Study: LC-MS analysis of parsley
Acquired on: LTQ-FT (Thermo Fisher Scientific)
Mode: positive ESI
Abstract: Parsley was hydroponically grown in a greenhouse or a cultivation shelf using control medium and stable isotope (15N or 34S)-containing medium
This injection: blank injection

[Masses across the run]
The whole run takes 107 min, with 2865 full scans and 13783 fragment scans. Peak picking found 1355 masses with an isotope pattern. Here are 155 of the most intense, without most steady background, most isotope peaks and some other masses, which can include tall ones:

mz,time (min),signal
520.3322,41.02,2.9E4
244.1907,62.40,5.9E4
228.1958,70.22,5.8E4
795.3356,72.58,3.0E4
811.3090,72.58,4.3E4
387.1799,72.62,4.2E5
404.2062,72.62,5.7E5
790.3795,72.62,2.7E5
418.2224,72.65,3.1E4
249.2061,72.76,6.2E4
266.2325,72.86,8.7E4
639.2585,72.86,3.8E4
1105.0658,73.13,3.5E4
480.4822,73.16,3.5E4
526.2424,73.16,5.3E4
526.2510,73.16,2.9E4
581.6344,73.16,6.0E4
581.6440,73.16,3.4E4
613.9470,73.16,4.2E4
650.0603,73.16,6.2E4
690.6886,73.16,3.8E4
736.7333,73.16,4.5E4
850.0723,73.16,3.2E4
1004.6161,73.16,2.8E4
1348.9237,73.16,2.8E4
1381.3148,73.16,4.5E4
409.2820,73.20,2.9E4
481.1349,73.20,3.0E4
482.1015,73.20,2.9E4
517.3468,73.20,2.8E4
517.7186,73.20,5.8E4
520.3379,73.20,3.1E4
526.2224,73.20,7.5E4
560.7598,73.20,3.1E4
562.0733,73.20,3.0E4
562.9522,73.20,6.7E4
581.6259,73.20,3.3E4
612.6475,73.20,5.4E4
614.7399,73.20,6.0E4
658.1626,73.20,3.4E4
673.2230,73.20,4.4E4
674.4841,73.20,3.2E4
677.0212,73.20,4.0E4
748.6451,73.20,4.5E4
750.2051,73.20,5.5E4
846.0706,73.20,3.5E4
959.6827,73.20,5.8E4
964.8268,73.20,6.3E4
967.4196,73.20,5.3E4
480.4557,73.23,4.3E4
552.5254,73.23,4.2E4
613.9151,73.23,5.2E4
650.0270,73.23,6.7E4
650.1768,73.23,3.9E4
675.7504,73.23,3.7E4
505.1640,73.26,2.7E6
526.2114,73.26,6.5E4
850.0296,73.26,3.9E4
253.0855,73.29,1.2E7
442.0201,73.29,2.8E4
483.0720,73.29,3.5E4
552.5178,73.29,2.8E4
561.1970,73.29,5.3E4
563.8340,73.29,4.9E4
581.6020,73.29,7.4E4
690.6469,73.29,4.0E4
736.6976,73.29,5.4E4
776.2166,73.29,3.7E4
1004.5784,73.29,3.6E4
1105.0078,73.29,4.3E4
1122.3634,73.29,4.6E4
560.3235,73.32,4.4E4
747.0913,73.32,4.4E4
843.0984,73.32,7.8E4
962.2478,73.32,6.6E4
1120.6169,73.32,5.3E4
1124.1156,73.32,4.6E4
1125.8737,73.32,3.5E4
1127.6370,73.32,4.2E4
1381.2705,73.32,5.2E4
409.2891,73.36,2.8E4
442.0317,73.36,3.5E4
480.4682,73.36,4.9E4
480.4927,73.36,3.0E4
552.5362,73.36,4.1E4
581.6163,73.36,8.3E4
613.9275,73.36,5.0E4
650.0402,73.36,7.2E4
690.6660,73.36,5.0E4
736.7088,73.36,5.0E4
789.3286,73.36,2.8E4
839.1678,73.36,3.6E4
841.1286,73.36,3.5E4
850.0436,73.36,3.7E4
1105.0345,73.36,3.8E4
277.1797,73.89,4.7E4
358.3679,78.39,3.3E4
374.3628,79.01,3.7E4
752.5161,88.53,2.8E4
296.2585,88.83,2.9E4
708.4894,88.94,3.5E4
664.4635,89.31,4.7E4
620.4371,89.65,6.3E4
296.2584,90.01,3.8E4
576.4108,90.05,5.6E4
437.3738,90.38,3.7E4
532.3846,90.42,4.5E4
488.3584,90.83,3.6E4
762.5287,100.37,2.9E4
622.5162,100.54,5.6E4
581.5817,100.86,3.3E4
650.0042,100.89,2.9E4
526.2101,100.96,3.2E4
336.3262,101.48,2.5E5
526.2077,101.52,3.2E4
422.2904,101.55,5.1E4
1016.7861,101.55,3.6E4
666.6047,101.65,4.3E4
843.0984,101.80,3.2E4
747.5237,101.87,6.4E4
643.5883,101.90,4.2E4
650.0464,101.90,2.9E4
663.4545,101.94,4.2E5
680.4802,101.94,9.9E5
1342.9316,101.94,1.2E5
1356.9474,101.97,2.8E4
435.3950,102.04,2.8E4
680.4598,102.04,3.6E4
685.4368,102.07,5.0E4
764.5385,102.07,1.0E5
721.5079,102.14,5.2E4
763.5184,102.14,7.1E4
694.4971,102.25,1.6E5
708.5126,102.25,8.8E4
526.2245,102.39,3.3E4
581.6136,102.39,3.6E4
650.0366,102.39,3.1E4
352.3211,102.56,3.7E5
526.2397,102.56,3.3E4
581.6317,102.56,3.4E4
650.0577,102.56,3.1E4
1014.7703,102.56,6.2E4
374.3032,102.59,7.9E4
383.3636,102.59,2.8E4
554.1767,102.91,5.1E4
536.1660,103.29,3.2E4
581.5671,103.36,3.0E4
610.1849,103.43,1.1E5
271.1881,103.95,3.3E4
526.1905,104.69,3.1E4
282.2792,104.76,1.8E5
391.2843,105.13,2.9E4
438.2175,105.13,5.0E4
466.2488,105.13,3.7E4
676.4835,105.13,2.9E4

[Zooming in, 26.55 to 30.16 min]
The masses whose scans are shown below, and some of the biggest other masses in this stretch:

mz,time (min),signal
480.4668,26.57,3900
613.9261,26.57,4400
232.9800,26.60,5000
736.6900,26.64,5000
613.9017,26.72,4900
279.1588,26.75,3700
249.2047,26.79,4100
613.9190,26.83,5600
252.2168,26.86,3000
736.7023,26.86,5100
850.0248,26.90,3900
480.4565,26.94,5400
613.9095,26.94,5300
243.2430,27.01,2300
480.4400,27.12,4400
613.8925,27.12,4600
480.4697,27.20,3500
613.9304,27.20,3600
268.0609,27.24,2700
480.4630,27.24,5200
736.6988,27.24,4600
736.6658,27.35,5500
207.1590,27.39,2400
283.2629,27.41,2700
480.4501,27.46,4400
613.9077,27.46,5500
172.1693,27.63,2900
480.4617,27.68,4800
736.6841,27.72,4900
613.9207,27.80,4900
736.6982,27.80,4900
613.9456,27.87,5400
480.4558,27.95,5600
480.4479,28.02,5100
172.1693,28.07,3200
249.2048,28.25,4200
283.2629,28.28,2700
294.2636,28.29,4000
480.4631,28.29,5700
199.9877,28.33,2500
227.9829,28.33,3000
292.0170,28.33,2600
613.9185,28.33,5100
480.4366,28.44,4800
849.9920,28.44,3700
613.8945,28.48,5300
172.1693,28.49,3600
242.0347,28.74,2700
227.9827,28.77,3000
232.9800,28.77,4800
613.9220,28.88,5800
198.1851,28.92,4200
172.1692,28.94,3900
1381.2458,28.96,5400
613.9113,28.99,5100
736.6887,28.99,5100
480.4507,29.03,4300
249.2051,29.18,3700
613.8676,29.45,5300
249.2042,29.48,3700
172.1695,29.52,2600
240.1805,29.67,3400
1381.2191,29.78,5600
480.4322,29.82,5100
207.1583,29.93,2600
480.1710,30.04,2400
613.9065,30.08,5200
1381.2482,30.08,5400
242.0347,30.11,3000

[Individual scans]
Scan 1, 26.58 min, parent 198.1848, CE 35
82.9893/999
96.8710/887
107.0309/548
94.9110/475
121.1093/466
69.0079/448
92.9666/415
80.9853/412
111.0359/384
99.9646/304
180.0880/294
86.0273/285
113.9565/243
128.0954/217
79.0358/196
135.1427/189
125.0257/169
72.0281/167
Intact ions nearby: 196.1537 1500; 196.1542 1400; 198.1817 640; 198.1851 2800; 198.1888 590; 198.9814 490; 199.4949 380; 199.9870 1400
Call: Ion formula probably C12H24NO+. This scan alone may not settle the call. Much of the strong signal is not assigned to this ion.

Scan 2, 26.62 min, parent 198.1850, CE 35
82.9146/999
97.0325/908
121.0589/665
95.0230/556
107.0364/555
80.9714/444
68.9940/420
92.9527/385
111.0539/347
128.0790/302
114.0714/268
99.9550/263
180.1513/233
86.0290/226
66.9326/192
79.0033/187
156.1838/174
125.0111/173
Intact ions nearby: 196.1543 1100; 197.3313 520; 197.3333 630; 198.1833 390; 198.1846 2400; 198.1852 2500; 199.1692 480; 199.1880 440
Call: Ion formula probably C12H24NO+. Much of the strong signal is not assigned to this ion. The spectrum may be mixed.

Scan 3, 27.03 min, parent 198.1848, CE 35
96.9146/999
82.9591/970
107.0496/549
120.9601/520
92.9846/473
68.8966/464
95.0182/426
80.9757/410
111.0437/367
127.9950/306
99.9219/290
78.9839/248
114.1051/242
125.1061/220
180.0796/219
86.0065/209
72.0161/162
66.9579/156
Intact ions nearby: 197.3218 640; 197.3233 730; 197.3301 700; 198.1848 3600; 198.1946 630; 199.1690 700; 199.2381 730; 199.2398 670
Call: No confident formula. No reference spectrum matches.

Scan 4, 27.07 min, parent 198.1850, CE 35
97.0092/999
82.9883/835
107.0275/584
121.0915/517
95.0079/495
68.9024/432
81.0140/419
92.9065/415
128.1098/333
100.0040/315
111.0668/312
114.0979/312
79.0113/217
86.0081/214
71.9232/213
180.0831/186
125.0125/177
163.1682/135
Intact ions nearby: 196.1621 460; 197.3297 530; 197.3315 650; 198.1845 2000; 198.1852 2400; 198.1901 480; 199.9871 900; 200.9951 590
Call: Ion formula probably C12H24NO+. Much of the strong signal is not assigned to this ion. The spectrum may be mixed.

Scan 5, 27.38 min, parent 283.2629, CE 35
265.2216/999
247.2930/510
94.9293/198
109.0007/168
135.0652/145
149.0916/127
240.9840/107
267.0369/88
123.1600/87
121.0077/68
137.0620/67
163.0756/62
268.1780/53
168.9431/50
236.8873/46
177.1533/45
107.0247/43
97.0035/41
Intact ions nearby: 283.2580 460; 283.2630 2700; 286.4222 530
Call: Ion formula probably C18H35O2+. Much of the strong signal is not assigned to this ion.

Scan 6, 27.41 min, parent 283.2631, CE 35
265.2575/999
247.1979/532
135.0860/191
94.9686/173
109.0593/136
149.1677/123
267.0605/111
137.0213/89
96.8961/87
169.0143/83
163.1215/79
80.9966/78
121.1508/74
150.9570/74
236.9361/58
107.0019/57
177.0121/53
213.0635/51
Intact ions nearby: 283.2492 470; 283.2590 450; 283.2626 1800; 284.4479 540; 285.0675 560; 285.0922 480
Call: Ion C18H35O2+, likely [M+H]+ of C18H34O2; structure open. Much of the strong signal is not assigned to this ion.

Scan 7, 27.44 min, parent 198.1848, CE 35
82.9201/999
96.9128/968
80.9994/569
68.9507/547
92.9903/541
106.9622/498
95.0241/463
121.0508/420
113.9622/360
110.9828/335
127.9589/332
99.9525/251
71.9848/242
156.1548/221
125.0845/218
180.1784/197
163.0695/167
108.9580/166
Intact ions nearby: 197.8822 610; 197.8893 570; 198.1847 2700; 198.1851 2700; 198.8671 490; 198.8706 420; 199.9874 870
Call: Ion formula probably C12H24NO+. Much of the strong signal is not assigned to this ion. The spectrum may be mixed.

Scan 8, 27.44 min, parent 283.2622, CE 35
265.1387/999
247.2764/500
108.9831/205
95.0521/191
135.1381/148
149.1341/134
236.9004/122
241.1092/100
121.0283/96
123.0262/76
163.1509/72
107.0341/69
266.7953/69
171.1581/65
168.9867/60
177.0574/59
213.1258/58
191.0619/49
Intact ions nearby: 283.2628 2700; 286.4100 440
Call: Ion formula probably C18H35O2+. This scan alone may not settle the call. Much of the strong signal is not assigned to this ion.

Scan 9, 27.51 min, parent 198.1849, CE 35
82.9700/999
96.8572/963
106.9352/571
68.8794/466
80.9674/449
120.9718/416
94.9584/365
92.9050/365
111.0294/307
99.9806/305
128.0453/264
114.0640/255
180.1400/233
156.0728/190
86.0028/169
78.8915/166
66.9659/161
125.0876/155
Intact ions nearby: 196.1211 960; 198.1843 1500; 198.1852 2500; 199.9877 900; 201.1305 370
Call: No confident formula. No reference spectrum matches.

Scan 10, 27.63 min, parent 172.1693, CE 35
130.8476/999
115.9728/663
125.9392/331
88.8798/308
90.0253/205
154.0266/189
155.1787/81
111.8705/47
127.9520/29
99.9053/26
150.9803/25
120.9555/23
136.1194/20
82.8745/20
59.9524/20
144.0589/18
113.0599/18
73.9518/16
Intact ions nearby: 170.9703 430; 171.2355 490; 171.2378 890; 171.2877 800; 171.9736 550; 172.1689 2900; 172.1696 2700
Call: Ion formula probably C10H22NO+. Much of the strong signal is not assigned to this ion. The spectrum may be mixed.

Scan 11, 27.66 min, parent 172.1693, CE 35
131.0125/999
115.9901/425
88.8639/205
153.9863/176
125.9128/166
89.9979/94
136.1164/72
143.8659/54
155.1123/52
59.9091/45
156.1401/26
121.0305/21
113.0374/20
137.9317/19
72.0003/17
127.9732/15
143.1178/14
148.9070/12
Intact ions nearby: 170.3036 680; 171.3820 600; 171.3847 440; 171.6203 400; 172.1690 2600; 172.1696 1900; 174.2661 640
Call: Ion formula probably C10H22NO+. Much of the strong signal is not assigned to this ion. The spectrum may be mixed.

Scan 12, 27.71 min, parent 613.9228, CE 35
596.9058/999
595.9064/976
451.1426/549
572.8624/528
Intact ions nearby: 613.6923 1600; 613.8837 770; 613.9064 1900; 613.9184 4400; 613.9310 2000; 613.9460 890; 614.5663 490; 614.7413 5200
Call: Reads as inorganic or metal-containing ion. Confidence 0.65. The spectrum may be mixed.

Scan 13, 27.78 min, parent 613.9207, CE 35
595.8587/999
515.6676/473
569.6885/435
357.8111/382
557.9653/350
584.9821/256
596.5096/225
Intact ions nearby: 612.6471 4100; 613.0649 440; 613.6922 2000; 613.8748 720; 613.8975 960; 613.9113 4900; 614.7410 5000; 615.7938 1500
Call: Reads as inorganic or metal-containing ion. Confidence 0.65.

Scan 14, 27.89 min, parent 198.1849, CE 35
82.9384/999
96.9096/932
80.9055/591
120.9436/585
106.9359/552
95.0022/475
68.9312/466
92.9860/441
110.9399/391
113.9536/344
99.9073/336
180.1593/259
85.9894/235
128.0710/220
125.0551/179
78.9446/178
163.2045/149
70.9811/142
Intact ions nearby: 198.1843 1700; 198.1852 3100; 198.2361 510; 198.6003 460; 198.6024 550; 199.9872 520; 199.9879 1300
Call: No confident formula. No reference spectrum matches. The spectrum may be mixed.

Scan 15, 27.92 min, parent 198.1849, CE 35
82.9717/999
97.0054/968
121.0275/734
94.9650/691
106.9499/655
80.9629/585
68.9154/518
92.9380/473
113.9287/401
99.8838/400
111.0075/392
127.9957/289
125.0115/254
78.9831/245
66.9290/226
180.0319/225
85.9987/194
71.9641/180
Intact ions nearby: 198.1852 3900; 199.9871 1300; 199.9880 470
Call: Ion formula probably C12H24NO+. Much of the strong signal is not assigned to this ion.

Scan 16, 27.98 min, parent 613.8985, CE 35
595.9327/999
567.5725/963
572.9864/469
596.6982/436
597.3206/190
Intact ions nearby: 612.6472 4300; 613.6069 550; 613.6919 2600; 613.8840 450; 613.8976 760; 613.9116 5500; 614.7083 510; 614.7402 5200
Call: Reads as inorganic or metal-containing ion. Confidence 0.65. The spectrum may be mixed.

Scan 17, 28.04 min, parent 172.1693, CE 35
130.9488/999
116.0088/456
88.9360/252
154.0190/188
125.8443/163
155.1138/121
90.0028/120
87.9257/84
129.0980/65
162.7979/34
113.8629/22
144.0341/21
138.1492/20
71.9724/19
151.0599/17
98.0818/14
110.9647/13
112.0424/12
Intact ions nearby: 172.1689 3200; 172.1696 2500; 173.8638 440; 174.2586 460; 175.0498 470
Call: Ion formula probably C10H22NO+. Much of the strong signal is not assigned to this ion.

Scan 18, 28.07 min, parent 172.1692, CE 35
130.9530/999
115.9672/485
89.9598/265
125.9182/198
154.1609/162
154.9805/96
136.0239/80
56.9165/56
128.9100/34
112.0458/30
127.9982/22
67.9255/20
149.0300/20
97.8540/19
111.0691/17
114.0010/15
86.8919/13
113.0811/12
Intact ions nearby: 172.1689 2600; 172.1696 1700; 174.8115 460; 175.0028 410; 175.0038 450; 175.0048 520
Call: Ion formula probably C10H22NO+. This scan alone may not settle the call. Much of the strong signal is not assigned to this ion.

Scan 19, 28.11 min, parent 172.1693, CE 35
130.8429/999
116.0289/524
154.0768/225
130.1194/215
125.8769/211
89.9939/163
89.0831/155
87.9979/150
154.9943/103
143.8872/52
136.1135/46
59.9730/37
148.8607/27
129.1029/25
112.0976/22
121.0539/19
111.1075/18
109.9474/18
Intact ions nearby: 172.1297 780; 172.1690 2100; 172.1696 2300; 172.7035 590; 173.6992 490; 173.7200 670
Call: Ion formula probably C10H22NO+. Much of the strong signal is not assigned to this ion. The spectrum may be mixed.

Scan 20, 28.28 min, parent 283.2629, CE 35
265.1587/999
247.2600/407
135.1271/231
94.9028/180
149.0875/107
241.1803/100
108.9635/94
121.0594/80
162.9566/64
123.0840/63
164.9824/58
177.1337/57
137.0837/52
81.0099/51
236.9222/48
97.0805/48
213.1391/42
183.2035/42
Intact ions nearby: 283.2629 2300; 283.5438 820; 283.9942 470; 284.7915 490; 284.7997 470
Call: Ion formula probably C18H35O2+. Much of the strong signal is not assigned to this ion.

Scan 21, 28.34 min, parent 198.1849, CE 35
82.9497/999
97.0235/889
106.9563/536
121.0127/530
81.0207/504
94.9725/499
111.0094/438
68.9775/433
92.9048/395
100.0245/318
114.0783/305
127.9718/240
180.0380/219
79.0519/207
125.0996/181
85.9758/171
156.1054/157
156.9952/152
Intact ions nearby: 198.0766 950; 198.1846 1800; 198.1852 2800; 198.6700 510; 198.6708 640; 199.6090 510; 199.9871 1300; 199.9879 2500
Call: Ion formula probably C12H24NO+. Much of the strong signal is not assigned to this ion. The spectrum may be mixed.

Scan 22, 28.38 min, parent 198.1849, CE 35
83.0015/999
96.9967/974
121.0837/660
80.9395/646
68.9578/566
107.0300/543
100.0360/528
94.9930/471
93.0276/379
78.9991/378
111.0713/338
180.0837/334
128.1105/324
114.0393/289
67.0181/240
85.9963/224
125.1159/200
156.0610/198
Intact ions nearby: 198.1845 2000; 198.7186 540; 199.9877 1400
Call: Ion formula probably C12H24NO+. Much of the strong signal is not assigned to this ion.

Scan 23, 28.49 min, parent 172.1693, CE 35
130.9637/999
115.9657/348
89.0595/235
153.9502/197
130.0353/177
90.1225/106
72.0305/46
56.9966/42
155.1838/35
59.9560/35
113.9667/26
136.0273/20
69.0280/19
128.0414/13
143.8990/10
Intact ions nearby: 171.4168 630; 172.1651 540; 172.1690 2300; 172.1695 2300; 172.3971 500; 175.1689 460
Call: Ion formula probably C10H22NO+. Much of the strong signal is not assigned to this ion. The spectrum may be mixed.

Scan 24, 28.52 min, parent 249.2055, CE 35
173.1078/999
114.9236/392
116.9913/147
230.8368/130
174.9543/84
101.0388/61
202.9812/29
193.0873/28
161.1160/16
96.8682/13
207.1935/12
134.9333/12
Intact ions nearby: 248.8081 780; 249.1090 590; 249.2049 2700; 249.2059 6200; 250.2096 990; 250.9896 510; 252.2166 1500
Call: No confident formula. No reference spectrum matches.

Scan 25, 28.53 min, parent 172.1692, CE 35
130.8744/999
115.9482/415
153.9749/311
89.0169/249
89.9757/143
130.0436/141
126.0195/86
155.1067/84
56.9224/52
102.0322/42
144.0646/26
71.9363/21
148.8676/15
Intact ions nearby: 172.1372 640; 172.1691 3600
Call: Ion formula probably C10H22NO+. Much of the strong signal is not assigned to this ion.

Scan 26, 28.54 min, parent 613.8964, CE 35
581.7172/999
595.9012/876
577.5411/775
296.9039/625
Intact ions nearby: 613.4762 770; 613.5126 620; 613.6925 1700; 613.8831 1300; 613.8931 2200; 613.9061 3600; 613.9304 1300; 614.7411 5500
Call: Reads as inorganic or metal-containing ion. Confidence 0.65. The spectrum may be mixed.

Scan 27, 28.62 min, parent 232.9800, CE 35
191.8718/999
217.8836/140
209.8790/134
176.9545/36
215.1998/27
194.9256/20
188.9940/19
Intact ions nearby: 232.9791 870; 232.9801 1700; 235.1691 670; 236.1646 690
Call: Reads as inorganic or metal-containing ion. Confidence 0.80.

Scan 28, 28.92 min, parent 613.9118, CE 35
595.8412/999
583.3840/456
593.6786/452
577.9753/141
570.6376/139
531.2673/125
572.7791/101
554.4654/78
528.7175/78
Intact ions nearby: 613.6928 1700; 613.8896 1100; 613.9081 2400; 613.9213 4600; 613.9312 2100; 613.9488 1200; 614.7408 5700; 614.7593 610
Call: Reads as inorganic or metal-containing ion. Confidence 0.65. The spectrum may be mixed.

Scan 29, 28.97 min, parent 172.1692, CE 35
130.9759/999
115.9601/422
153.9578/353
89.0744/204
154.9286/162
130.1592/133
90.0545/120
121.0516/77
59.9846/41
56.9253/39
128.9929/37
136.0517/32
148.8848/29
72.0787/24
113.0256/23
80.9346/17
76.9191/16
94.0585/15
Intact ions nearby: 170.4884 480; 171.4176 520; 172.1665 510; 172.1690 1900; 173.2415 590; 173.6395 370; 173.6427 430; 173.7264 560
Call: Ion formula probably C10H22NO+. This scan alone may not settle the call. Much of the strong signal is not assigned to this ion.

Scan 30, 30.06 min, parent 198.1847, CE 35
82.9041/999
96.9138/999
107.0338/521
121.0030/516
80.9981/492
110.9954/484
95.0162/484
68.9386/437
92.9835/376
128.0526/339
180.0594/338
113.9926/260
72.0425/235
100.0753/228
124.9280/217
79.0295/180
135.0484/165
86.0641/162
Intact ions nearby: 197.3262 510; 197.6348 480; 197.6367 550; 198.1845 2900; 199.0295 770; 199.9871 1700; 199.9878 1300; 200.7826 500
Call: No confident formula. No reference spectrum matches.

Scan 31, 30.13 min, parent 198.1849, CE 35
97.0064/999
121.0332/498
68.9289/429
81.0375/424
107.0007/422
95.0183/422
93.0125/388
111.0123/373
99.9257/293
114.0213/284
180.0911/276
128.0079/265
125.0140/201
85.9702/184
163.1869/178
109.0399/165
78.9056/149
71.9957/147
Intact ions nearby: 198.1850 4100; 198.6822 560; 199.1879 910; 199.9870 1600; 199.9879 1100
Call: No confident formula. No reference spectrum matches.

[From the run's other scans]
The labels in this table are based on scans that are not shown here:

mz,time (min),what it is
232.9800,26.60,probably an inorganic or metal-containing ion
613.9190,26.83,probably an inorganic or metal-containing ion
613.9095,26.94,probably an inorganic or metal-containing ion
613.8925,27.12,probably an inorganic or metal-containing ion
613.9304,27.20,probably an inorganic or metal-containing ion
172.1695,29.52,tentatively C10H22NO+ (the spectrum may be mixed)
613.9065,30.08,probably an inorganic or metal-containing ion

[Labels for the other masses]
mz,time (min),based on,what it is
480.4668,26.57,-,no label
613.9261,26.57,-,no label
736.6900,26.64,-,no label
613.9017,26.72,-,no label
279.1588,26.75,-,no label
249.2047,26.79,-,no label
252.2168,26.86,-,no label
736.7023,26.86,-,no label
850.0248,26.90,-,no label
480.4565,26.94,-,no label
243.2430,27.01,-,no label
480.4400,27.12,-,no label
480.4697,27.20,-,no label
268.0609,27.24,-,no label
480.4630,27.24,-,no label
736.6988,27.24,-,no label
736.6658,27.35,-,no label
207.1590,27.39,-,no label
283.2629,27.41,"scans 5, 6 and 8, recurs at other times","probably C18H34O2 [M+H]+ (the spectrum may be mixed) (perhaps background, or a peak's tail)"
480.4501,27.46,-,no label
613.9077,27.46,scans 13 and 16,probably an inorganic or metal-containing ion
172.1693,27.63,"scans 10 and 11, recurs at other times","tentatively C10H22NO+ (the spectrum may be mixed) (perhaps background, or a peak's tail)"
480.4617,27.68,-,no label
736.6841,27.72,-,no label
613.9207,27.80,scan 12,probably an inorganic or metal-containing ion
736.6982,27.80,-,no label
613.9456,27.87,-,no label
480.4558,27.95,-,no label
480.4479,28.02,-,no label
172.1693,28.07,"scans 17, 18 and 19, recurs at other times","tentatively C10H22NO+ (the spectrum may be mixed) (perhaps background, or a peak's tail)"
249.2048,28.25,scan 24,no label
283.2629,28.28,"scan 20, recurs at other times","tentatively C18H35O2+ (the spectrum may be mixed) (perhaps background, or a peak's tail)"
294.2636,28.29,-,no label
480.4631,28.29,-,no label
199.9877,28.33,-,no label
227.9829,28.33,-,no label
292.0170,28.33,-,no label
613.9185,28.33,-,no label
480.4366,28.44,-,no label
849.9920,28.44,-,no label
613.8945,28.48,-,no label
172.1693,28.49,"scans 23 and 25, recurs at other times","tentatively C10H22NO+ (the spectrum may be mixed) (perhaps background, or a peak's tail)"
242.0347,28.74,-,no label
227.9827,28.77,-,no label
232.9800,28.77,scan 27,probably an inorganic or metal-containing ion
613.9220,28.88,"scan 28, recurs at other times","probably an inorganic or metal-containing ion (perhaps background, or a peak's tail)"
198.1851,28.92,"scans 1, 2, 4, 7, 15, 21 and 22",tentatively C12H24NO+ (the spectrum may be mixed)
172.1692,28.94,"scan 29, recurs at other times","tentatively C10H22NO+ (the spectrum may be mixed) (perhaps background, or a peak's tail)"
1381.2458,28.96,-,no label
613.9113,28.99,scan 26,probably an inorganic or metal-containing ion
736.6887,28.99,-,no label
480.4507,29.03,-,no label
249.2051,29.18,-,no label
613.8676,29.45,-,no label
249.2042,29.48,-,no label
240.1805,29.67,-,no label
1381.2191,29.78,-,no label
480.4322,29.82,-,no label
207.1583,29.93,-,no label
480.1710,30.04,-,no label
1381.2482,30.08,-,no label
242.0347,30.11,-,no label